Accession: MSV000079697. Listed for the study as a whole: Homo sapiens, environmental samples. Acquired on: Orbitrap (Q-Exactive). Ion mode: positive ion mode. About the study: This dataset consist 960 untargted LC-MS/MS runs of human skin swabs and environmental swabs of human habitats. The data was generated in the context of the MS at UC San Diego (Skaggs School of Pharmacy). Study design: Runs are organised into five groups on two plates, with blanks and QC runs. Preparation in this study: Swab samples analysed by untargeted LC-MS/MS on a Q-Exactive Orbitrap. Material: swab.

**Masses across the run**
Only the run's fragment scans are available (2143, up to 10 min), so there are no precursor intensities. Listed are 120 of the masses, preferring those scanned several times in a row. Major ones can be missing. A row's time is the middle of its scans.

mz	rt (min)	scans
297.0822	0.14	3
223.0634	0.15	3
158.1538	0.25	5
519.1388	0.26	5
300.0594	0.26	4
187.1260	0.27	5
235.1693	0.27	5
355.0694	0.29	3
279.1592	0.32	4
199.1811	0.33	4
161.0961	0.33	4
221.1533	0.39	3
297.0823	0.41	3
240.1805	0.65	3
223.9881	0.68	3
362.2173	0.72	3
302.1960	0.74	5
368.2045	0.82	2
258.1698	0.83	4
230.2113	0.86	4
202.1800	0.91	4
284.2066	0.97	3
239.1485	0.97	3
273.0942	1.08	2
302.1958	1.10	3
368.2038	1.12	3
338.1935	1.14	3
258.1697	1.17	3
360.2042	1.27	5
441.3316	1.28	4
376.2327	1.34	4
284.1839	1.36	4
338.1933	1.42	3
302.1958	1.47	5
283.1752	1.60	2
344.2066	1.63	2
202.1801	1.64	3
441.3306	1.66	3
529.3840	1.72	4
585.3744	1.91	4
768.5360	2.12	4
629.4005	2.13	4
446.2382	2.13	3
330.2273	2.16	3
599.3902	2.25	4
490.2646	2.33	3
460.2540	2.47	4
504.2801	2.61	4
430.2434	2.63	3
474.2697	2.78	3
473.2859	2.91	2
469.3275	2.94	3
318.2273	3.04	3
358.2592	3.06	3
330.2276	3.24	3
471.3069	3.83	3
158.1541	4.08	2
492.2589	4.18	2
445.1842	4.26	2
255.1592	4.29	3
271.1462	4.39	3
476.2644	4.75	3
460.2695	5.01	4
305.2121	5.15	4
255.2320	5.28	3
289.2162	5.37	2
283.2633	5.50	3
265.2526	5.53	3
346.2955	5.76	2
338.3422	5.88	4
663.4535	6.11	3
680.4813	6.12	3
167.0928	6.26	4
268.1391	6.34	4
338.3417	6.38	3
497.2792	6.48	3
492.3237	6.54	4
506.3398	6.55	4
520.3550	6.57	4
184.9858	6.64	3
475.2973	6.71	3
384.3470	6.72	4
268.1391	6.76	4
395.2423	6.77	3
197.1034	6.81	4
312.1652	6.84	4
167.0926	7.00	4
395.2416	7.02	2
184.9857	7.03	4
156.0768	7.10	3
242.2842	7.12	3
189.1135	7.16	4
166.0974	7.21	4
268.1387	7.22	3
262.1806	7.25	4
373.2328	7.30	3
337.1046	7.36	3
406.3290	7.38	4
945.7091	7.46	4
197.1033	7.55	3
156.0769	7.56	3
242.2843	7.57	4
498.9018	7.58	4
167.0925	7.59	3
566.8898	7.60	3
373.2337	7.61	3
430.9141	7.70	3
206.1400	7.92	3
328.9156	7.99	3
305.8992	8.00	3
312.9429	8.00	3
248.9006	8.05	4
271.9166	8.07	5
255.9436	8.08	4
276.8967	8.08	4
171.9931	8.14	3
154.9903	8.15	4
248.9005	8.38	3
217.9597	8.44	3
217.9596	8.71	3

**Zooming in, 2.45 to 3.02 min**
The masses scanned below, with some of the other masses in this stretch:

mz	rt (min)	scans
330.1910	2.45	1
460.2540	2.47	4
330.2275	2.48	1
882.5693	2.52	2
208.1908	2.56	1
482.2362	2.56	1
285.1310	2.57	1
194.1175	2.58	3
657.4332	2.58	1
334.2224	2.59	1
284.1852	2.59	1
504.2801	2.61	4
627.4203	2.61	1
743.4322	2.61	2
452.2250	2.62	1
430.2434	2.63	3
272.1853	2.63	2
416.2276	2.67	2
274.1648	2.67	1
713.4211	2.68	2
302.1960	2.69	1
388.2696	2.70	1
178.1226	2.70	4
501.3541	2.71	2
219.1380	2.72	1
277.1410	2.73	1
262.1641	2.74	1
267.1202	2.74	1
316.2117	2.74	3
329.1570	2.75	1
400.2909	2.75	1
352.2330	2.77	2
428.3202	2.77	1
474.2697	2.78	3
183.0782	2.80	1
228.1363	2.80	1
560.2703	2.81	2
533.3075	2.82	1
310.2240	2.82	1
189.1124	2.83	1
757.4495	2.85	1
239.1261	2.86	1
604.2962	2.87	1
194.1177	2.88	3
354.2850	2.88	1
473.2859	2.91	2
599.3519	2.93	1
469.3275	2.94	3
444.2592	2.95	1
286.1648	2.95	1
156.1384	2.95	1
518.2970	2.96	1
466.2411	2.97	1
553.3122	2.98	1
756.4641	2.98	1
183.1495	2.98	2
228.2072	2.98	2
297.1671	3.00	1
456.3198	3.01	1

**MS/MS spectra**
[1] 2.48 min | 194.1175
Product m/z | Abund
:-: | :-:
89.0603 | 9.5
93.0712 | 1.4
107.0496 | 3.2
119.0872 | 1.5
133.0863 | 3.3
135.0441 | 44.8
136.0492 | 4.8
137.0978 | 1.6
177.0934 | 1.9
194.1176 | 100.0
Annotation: Composition C11H16NO2+; not identified further.
Peaks:
  107.0496 C7H7O+ (C4H9NO lost)
  135.0441 C8H7O2+ (C3H9N lost)
  194.1176 C11H16NO2+ precursor

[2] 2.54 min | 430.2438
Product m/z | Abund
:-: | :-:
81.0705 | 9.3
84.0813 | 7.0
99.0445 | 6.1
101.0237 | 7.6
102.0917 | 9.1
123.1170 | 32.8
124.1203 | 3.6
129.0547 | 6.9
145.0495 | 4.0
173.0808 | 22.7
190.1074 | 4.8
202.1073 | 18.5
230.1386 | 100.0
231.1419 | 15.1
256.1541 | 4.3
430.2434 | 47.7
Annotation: Likely formula C21H35NO8 ([M+H]+, ion C21H36NO8+).
Peaks:
  81.0705 C6H9+
  84.0813 C5H10N+
  99.0445 C5H7O2+
  101.0237 C4H5O3+
  102.0917 C5H12NO+
  129.0547 C6H9O3+
  145.0495 C6H9O4+
  173.0808 C8H13O4+
  190.1074 C8H16NO4+
  202.1073 C9H16NO4+
  230.1386 C11H20NO4+
  256.1541 C13H22NO4+ (C8H14O4 lost)
  430.2434 C21H36NO8+ precursor
Chance of each structure for C21H35NO8 [M+H]+:
  CCOC(=O)CCC(=O)OCCN1C(C)(C)CC(OC(=O)CCC(=O)O)CC1(C)C (in silico), p=20%
  not listed, p=80%

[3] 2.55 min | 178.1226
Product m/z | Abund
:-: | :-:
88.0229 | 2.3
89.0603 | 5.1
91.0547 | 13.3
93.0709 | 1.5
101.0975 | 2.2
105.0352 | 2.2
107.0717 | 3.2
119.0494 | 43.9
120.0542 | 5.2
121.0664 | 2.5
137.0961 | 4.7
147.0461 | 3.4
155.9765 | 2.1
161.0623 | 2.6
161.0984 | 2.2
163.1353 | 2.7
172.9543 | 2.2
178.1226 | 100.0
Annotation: Composition C11H16NO+; not identified further.
Peaks:
  91.0547 C7H7+ (C4H9NO lost)
  119.0494 C8H7O+ (C3H9N lost)
  137.0961 C9H13O+ (C2H3N lost)
  178.1226 C11H16NO+ precursor

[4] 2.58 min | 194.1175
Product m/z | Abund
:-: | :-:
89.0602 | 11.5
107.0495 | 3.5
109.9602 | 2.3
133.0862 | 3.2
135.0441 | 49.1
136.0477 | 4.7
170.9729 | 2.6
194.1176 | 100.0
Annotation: Composition C11H16NO2+; not identified further.
Peaks:
  107.0495 C7H7O+ (C4H9NO lost)
  135.0441 C8H7O2+ (C3H9N lost)
  194.1176 C11H16NO2+ precursor

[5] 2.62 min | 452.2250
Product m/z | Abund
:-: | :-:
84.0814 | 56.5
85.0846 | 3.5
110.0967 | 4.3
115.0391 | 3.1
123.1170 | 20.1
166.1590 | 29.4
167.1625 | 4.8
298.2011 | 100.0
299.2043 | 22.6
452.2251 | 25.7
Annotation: Elutes with scan 2, and together they fit one molecule, C21H35NO8, as [M+H]+ there and [M+Na]+ here. [M+Na]+ of C21H35NO8; best candidate, uncertain: COC(=O)CCC(=O)OCCN1C(C)(C)CC(OC(=O)CCC(=O)OC)CC1(C)C.
Peaks:
  84.0814 C5H10N+
  110.0967 C7H12N+
  166.1590 C11H20N+
  452.2251 C21H35NNaO8+ precursor
Chance of each structure for C21H35NO8 [M+Na]+:
  COC(=O)CCC(=O)OCCN1C(C)(C)CC(OC(=O)CCC(=O)OC)CC1(C)C, p=52%
  not listed, p=48%

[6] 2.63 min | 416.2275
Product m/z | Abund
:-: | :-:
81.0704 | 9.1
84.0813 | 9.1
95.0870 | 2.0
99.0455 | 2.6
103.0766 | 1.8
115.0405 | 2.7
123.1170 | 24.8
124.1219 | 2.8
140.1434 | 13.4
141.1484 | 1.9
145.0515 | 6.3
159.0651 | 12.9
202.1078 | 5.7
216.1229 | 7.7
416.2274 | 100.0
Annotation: Likely formula C20H33NO8 ([M+H]+, ion C20H34NO8+).
Peaks:
  81.0704 C6H9+
  84.0813 C5H10N+
  103.0766 C5H11O2+
  140.1434 C9H18N+
  159.0651 C7H11O4+
  202.1078 C9H16NO4+
  216.1229 C10H18NO4+
  416.2274 C20H34NO8+ precursor
Chance of each structure for C20H33NO8 [M+H]+:
  COC(=O)CCC(=O)OCCN1C(C)(C)CC(OC(=O)CCC(=O)O)CC1(C)C (in silico), p=18%
  not listed, p=82%

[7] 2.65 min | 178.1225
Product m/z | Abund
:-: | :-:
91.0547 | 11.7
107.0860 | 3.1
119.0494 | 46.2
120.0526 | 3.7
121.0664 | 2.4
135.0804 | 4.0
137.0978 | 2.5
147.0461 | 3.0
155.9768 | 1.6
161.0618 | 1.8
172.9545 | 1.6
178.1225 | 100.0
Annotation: Composition C11H16NO+; not identified further.
Peaks:
  91.0547 C7H7+ (C4H9NO lost)
  107.0860 C8H11+ (C3H5NO lost)
  119.0494 C8H7O+ (C3H9N lost)
  135.0804 C9H11O+ (C2H5N lost)
  178.1225 C11H16NO+ precursor

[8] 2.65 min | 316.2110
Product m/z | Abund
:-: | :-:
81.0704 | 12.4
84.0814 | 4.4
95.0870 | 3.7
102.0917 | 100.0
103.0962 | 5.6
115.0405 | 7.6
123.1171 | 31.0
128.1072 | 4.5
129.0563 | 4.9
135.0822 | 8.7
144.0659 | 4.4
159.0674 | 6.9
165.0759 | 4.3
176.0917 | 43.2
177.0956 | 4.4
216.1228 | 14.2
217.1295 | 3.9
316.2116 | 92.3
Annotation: Tentatively COC(=O)CCC(=O)OCCN1C(C)(C)CC(O)CC1(C)C or a related isomer (C16H29NO5, [M+H]+).
Peaks:
  81.0704 C6H9+
  84.0814 C5H10N+
  102.0917 C5H12NO+
  128.1072 C7H14NO+ (C9H16O4 lost)
  144.0659 C6H10NO3+ (C10H20O2 lost)
  165.0759 C6H13O5+ (C10H17N lost)
  176.0917 C7H14NO4+ (C9H16O lost)
  216.1228 C10H18NO4+ (C6H12O lost)
  316.2116 C16H30NO5+ precursor
Chance of each structure for C16H29NO5 [M+H]+:
  COC(=O)CCC(=O)OCCN1C(C)(C)CC(O)CC1(C)C, p=26%
  C=C(CC(=O)OC)OOCCN1C(C)(C)CC(O)CC1(C)C, p=5%
  not listed, p=69%

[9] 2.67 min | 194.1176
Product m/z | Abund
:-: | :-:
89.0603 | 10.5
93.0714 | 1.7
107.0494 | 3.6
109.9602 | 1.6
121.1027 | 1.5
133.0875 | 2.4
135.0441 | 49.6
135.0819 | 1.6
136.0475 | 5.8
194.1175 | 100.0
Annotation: Composition C11H16NO2+; not identified further.
Peaks:
  107.0494 C7H7O+ (C4H9NO lost)
  135.0441 C8H7O2+ (C3H9N lost)
  194.1175 C11H16NO2+ precursor

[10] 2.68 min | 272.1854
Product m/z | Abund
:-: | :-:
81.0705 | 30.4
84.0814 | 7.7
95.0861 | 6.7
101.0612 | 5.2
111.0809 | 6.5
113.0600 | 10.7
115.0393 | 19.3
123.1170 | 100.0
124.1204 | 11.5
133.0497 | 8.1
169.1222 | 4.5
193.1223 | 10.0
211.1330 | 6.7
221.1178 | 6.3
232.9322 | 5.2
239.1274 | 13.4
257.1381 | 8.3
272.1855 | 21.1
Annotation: Composition C14H26NO4+; not identified further.
Peaks:
  81.0705 C6H9+ (C8H17NO4 lost)
  84.0814 C5H10N+ (C9H16O4 lost)
  95.0861 C7H11+ (C7H15NO4 lost)
  111.0809 C7H11O+ (C7H15NO3 lost)
  113.0600 C6H9O2+ (C8H17NO2 lost)
  115.0393 C5H7O3+ (C9H19NO lost)
  133.0497 C5H9O4+ (C9H17N lost)
  169.1222 C10H17O2+ (C4H9NO2 lost)
  193.1223 C12H17O2+
  211.1330 C12H19O3+ (C2H7NO lost)
  272.1855 C14H26NO4+ precursor

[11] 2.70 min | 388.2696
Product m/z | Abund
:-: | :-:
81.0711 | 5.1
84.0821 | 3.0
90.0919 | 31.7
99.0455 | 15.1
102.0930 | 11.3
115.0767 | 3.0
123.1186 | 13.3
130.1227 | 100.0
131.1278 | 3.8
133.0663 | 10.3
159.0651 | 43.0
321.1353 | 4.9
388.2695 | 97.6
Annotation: Ranked ion formulas (unconfirmed): C20H38NO6+, score 0.62. If C20H38NO6+: fragments: 159.0651 C7H11O4+, 130.1227 C7H16NO+, 90.0919 C4H12NO+, 81.0711 C6H9+. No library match.

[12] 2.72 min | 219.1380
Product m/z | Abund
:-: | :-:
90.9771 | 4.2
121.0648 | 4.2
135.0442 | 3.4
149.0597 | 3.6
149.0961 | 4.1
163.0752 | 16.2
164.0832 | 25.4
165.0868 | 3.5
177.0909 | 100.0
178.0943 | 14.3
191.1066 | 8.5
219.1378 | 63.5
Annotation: Likely formula C14H18O2 ([M+H]+, ion C14H19O2+).
Peaks:
  121.0648 C8H9O+ (C6H10O lost)
  149.0961 C10H13O+ (C4H6O lost)
  163.0752 C10H11O2+ (C4H8 lost)
  164.0832 C10H12O2+•
  177.0909 C11H13O2+ (C3H6 lost)
  191.1066 C12H15O2+ (C2H4 lost)
  219.1378 C14H19O2+ precursor
Chance of each structure for C14H18O2 [M+H]+:
  2,2,7,7-tetramethyl-3,6-dihydrofuro[3,2-g][1]benzofuran, CC1(C)Cc2ccc3c(c2O1)OC(C)(C)C3, p=20%
  2,2-dimethyl-7-(2-methylprop-2-enoxy)-3H-1-benzofuran, C=C(C)COc1cccc2c1OC(C)(C)C2, p=16%
  3,8-dimethyl-2,3,4,7,8,9-hexahydropyrano[2,3-g]chromene, CC1COc2cc3c(cc2C1)OCC(C)C3, p=6%
  not listed, p=58%

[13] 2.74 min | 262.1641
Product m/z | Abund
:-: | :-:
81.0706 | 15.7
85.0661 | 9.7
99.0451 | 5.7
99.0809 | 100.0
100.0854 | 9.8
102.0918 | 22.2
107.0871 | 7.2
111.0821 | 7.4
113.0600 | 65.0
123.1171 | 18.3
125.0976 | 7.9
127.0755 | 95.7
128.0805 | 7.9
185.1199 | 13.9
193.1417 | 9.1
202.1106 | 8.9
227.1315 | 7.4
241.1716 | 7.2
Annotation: Composition C12H24NO5+; not identified further.
Peaks:
  81.0706 C6H9+ (C6H15NO5 lost)
  99.0451 C5H7O2+ (C7H17NO3 lost)
  99.0809 C6H11O+ (C6H13NO4 lost)
  113.0600 C6H9O2+ (C6H15NO3 lost)
  127.0755 C7H11O2+ (C5H13NO3 lost)

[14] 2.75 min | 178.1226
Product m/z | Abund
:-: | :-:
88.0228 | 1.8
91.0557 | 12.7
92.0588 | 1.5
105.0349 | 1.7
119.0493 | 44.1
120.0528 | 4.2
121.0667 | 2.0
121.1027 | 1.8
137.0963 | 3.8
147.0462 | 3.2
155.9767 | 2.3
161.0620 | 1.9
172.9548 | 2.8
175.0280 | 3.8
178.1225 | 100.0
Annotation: Composition C11H16NO+; not identified further.
Peaks:
  119.0493 C8H7O+ (C3H9N lost)
  137.0963 C9H13O+ (C2H3N lost)
  178.1225 C11H16NO+ precursor

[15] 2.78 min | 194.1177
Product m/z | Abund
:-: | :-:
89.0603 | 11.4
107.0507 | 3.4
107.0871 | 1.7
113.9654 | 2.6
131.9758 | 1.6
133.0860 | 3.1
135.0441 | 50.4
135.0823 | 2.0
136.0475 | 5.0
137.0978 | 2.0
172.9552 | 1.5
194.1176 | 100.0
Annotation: Composition C11H16NO2+; not identified further.
Peaks:
  135.0441 C8H7O2+ (C3H9N lost)
  194.1176 C11H16NO2+ precursor

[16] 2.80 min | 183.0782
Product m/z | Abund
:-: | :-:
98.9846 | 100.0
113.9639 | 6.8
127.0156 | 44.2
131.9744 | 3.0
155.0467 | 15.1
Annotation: C6H15O4P, seen as [M+H]+; assigned to Triethyl phosphate, CCOP(=O)(OCC)OCC. Likely class: Organic phosphoric acids and derivatives.
Peaks:
  98.9846 H4O4P+ (C6H12 lost)
  127.0156 C2H8O4P+ (C4H8 lost)
  155.0467 C4H12O4P+ (C2H4 lost)
Chance of each structure for C6H15O4P [M+H]+:
  Triethyl phosphate, CCOP(=O)(OCC)OCC, p=98%
  not listed, p=2%

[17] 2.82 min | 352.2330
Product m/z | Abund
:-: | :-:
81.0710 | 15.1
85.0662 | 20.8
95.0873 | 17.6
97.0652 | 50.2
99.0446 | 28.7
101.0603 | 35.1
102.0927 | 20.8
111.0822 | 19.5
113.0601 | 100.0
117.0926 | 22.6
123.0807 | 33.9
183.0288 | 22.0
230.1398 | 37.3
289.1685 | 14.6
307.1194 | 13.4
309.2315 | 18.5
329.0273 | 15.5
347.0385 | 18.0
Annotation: Likely formula C16H30O7 ([M+NH4]+, ion C16H34NO7+).
Peaks:
  81.0710 C6H9+
  97.0652 C6H9O+
  99.0446 C5H7O2+
  101.0603 C5H9O2+
  113.0601 C6H9O2+
  123.0807 C8H11O+

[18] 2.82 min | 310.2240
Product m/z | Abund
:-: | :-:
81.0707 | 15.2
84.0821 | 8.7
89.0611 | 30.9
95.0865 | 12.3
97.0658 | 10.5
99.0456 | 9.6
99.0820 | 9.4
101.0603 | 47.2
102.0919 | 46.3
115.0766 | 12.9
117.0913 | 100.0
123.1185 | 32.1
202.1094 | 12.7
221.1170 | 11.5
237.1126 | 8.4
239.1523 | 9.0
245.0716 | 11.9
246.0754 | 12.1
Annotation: Low-mass fragments fit 117.0913 C6H13O2+, 102.0919 C5H12NO+, 101.0603 C5H9O2+, 97.0658 C6H9O+, 95.0865 C7H11+, 81.0707 C6H9+. No formula scored well. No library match.

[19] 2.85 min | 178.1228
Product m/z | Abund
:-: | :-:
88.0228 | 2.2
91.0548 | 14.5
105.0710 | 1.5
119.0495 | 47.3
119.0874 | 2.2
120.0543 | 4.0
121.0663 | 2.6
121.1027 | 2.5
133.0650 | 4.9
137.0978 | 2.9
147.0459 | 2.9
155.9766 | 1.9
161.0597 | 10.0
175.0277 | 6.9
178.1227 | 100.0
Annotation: Composition C11H16NO+; not identified further.
Peaks:
  91.0548 C7H7+ (C4H9NO lost)
  119.0495 C8H7O+ (C3H9N lost)
  133.0650 C9H9O+ (C2H7N lost)
  178.1227 C11H16NO+ precursor

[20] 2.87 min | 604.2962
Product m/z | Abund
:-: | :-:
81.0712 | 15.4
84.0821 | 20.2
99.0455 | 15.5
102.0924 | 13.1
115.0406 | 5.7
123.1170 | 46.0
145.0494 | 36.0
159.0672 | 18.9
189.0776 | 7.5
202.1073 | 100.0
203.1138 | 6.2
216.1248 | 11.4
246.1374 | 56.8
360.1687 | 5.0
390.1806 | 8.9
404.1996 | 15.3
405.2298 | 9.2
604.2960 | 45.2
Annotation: Low-mass fragments fit 159.0672 C8H7N4+, 102.0924 C5H12NO+. No formula scored well. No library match.

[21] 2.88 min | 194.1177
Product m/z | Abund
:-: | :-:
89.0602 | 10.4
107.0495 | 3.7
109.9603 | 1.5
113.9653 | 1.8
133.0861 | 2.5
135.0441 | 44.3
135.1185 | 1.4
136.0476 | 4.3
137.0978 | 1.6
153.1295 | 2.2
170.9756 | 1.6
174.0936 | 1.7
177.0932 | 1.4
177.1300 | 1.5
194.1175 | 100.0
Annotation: Composition C11H16NO2+; not identified further.
Peaks:
  107.0495 C7H7O+ (C4H9NO lost)
  135.0441 C8H7O2+ (C3H9N lost)
  194.1175 C11H16NO2+ precursor

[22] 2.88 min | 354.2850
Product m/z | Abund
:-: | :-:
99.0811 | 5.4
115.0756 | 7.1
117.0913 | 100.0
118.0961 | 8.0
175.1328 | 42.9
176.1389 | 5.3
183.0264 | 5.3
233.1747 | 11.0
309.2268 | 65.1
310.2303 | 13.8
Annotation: Likely formula C17H36O6 ([M+NH4]+, ion C17H40NO6+).
Peaks:
  99.0811 C6H11O+
  115.0756 C6H11O2+
  117.0913 C6H13O2+
  175.1328 C9H19O3+
  309.2268 C15H33O6+ (C2H7N lost)
Chance of each structure for C17H36O6 [M+NH4]+:
  CCOCC(C)OCC(C)OCC(C)OCC(C)OCC(C)O, p=43%
  CCOC(C)COC(C)COC(C)COC(C)COC(C)CO, p=11%
  CCOCCCOCCCOCCCOCCCOCCCO (in silico), p=3%
  not listed, p=43%

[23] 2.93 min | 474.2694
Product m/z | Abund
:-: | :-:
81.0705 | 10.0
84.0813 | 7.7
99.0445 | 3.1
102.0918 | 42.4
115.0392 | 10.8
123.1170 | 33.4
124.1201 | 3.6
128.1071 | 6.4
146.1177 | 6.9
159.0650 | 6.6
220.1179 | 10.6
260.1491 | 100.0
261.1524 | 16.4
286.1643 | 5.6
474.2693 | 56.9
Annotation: Likely formula C23H39NO9 ([M+H]+, ion C23H40NO9+). Likely class: Carboxylic acids and derivatives.
Peaks:
  81.0705 C6H9+
  84.0813 C5H10N+
  102.0918 C5H12NO+
  115.0392 C5H7O3+
  128.1071 C7H14NO+
  146.1177 C7H16NO2+
  159.0650 C7H11O4+
  220.1179 C9H18NO5+
  260.1491 C12H22NO5+
  474.2693 C23H40NO9+ precursor
Chance of each structure for C23H39NO9 [M+H]+:
  COC(=O)CCC(=O)OCCOCCN1C(C)(C)CC(OC(=O)CCC(=O)OC)CC1(C)C (in silico), p=22%
  not listed, p=78%

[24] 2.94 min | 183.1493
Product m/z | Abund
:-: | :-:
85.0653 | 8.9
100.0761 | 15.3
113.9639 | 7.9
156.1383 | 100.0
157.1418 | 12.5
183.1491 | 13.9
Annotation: Likely formula C10H18N2O ([M+H]+, ion C10H19N2O+).
Peaks:
  85.0653 C5H9O+ (C5H10N2 lost)
  100.0761 C5H10NO+ (C5H9N lost)
  156.1383 C9H18NO+ (HCN lost)
  183.1491 C10H19N2O+ precursor

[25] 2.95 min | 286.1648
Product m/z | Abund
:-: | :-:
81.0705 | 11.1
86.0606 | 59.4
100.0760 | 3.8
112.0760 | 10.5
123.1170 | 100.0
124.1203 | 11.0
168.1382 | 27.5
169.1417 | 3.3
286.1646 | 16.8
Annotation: Likely formula C14H23NO5 ([M+H]+, ion C14H24NO5+).
Peaks:
  81.0705 C6H9+
  86.0606 C4H8NO+
  112.0760 C6H10NO+ (C8H14O4 lost)
  168.1382 C10H18NO+ (C4H6O4 lost)
  286.1646 C14H24NO5+ precursor
Chance of each structure for C14H23NO5 [M+H]+:
  CC1(C)CC(OC(=O)CCC(=O)O)CC(C)(C)N1C=O (in silico), p=21%
  not listed, p=79%

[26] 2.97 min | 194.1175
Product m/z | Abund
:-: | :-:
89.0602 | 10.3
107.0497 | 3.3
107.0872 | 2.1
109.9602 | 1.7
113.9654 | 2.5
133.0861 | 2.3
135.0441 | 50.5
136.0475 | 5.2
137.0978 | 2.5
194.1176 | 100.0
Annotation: Composition C11H16NO2+; not identified further.
Peaks:
  107.0497 C7H7O+ (C4H9NO lost)
  135.0441 C8H7O2+ (C3H9N lost)
  194.1176 C11H16NO2+ precursor

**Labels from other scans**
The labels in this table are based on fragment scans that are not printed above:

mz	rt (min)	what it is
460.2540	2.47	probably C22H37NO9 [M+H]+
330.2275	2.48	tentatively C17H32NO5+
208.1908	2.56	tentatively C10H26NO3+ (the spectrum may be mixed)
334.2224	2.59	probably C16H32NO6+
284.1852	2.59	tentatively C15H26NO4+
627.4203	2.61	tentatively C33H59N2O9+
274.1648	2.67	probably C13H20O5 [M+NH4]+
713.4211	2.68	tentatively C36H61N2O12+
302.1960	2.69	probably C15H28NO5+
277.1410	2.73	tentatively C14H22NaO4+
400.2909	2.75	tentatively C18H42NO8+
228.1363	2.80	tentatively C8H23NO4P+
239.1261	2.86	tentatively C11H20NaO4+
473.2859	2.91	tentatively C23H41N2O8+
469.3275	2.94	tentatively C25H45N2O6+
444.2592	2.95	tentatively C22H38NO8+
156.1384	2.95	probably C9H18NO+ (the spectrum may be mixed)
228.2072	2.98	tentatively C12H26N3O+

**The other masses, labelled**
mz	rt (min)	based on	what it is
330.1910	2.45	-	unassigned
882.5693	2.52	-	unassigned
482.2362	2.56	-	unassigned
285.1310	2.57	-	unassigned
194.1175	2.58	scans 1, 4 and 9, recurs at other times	C11H16NO2+ (perhaps background, or a peak's tail)
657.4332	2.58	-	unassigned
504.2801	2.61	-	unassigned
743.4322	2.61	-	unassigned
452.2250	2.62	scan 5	tentatively COC(=O)CCC(=O)OCCN1C(C)(C)CC(OC(=O)CCC(=O)OC)CC1(C)C, C21H35NO8 [M+Na]+, usually a lab contaminant
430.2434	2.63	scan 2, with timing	probably [M+H]+ of the molecule that gives 452.2250 (C21H35NO8), usually a lab contaminant
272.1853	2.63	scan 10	C14H26NO4+
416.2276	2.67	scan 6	probably C20H33NO8 [M+H]+
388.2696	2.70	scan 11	unassigned
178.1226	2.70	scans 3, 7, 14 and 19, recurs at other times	C11H16NO+ (perhaps background, or a peak's tail)
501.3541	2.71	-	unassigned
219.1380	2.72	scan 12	probably C14H18O2 [M+H]+
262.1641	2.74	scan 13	C12H24NO5+
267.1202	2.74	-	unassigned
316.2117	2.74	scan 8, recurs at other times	tentatively COC(=O)CCC(=O)OCCN1C(C)(C)CC(O)CC1(C)C or an isomer, C16H29NO5 [M+H]+, usually a lab contaminant (perhaps background, or a peak's tail)
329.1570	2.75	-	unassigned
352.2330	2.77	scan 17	probably C16H30O7 [M+NH4]+
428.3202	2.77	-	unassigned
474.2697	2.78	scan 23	probably C23H39NO9 [M+H]+
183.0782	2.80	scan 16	Triethyl phosphate, C6H15O4P [M+H]+, usually a lab contaminant
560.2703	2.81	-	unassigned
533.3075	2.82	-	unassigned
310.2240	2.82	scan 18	unassigned
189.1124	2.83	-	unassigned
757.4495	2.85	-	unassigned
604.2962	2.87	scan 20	unassigned
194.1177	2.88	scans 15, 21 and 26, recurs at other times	C11H16NO2+ (perhaps background, or a peak's tail)
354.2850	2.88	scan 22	probably C17H36O6 [M+NH4]+
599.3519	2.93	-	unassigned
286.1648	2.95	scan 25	probably C14H23NO5 [M+H]+
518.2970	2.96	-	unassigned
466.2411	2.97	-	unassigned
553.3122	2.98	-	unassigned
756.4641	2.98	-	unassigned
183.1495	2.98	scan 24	probably C10H18N2O [M+H]+
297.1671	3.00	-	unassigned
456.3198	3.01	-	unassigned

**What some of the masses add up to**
- At 2.62 min, 2 masses probably come from one molecule, tentatively COC(=O)CCC(=O)OCCN1C(C)(C)CC(OC(=O)CCC(=O)OC)CC1(C)C (C21H35NO8), usually a lab contaminant: 452.2250 [M+Na]+ and 430.2434 [M+H]+.